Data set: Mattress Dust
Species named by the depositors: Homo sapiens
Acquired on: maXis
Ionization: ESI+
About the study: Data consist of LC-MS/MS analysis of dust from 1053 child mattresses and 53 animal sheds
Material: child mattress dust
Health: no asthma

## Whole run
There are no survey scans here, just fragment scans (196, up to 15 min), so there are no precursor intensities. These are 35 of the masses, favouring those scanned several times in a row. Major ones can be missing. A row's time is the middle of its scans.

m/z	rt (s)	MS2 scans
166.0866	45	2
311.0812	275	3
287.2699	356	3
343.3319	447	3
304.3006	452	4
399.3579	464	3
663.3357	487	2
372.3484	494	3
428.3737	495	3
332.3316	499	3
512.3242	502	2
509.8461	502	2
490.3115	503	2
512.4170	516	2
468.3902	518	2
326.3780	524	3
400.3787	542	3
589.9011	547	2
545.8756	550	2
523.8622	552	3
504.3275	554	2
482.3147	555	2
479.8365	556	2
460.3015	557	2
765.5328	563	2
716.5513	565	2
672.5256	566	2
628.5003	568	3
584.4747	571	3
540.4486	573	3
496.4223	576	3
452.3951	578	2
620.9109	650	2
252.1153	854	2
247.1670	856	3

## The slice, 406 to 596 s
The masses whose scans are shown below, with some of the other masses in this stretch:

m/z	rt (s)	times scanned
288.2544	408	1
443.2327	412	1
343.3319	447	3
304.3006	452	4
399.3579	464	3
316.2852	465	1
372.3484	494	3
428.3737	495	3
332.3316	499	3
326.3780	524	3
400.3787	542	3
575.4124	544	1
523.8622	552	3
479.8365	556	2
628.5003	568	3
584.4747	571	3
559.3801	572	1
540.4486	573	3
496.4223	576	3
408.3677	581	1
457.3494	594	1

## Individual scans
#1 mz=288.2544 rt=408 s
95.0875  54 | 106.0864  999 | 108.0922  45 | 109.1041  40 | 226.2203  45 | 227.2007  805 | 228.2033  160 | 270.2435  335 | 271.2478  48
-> Mass differences fit H2O to 270.2435. Likely Lauryl diethanolamide, CCCCCCCCCCCC(=O)N(CCO)CCO or a close isomer (C16H33NO3, [M+H]+). Confidence 0.85.

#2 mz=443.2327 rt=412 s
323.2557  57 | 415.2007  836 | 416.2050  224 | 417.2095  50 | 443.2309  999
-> Mass differences fit C2H4 to 415.2007. Ion formula probably C28H31N2O3+. Confidence 0.85. Likely class: Benzopyrans.

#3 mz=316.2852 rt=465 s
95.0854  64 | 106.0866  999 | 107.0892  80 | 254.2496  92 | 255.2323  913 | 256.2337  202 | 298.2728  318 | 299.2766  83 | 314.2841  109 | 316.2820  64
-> Mass differences fit H2O to 298.2728. Likely N,N-bis(2-hydroxyethyl)tetradecanamide, CCCCCCCCCCCCCC(=O)N(CCO)CCO or a close isomer (C18H37NO3, [M+H]+). Confidence 0.74.

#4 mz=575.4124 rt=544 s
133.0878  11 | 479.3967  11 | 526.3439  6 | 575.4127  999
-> The ion is C29H60NaO9+. This ion alone may not settle the call.

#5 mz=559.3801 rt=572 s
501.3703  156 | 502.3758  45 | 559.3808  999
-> Tentatively CCCCCCCCCCCCCCOCCOCCOCCOCCOCCOCCOCC(=O)O or a related isomer (C28H56O9, [M+Na]+). Confidence 0.51.
Possible structures for C28H56O9 [M+Na]+ (probability):
- 41% CCCCCCCCCCCCCCOCCOCCOCCOCCOCCOCCOCC(=O)O
- 5% CCCCCCCCCCCCC(C)OCCOCCOCCOCCOCCOCCOCC(=O)O
- 54% other

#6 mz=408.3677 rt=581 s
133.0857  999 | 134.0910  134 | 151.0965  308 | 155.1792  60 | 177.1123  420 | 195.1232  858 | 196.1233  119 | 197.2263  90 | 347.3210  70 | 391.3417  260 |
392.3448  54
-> Mass differences fit NH3 to 391.3417. Likely formula C22H46O5 ([M+NH4]+, ion C22H50NO5+). Confidence 0.90.
Possible structures for C22H46O5 [M+NH4]+ (probability):
- 47% 2-[2-[2-(2-tetradecoxyethoxy)ethoxy]ethoxy]ethanol, CCCCCCCCCCCCCCOCCOCCOCCOCCO
- 3% CCCCCCCCCCC(C)CCOCCOCCOCCOCCO (in silico)
- 50% other

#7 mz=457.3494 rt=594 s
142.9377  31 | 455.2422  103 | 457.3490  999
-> The ion is C24H50NaO6+. This ion alone may not settle the call.

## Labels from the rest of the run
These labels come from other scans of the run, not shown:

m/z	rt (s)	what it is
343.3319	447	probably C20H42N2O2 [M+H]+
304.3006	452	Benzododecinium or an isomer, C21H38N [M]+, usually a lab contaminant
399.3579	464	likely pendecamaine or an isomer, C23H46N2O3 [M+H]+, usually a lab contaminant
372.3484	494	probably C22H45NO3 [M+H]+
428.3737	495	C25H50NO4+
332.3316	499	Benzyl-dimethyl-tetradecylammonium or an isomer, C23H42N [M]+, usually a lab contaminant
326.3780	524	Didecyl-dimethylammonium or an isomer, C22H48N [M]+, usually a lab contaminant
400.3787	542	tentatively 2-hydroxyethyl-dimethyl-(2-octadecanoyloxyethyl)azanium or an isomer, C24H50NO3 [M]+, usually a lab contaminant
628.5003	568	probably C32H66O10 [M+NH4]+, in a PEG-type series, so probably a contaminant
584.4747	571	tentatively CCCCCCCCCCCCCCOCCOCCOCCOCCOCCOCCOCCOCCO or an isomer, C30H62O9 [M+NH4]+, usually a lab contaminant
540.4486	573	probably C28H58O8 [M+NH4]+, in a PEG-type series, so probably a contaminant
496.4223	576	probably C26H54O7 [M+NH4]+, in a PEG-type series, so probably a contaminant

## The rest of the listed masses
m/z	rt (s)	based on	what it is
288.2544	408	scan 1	likely Lauryl diethanolamide or an isomer, C16H33NO3 [M+H]+, usually a lab contaminant
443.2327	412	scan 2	tentatively C28H31N2O3+
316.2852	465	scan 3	likely N,N-bis(2-hydroxyethyl)tetradecanamide or an isomer, C18H37NO3 [M+H]+, usually a lab contaminant
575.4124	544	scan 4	probably C29H60NaO9+
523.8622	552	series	likely a PEG-type polymer or detergent, one of a series with steps of C2H4O
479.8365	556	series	likely a PEG-type polymer or detergent, one of a series with steps of C2H4O
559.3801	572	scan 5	tentatively CCCCCCCCCCCCCCOCCOCCOCCOCCOCCOCCOCC(=O)O or an isomer, C28H56O9 [M+Na]+, usually a lab contaminant
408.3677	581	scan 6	probably C22H46O5 [M+NH4]+, in a PEG-type series, so probably a contaminant
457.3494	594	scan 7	probably C24H50NaO6+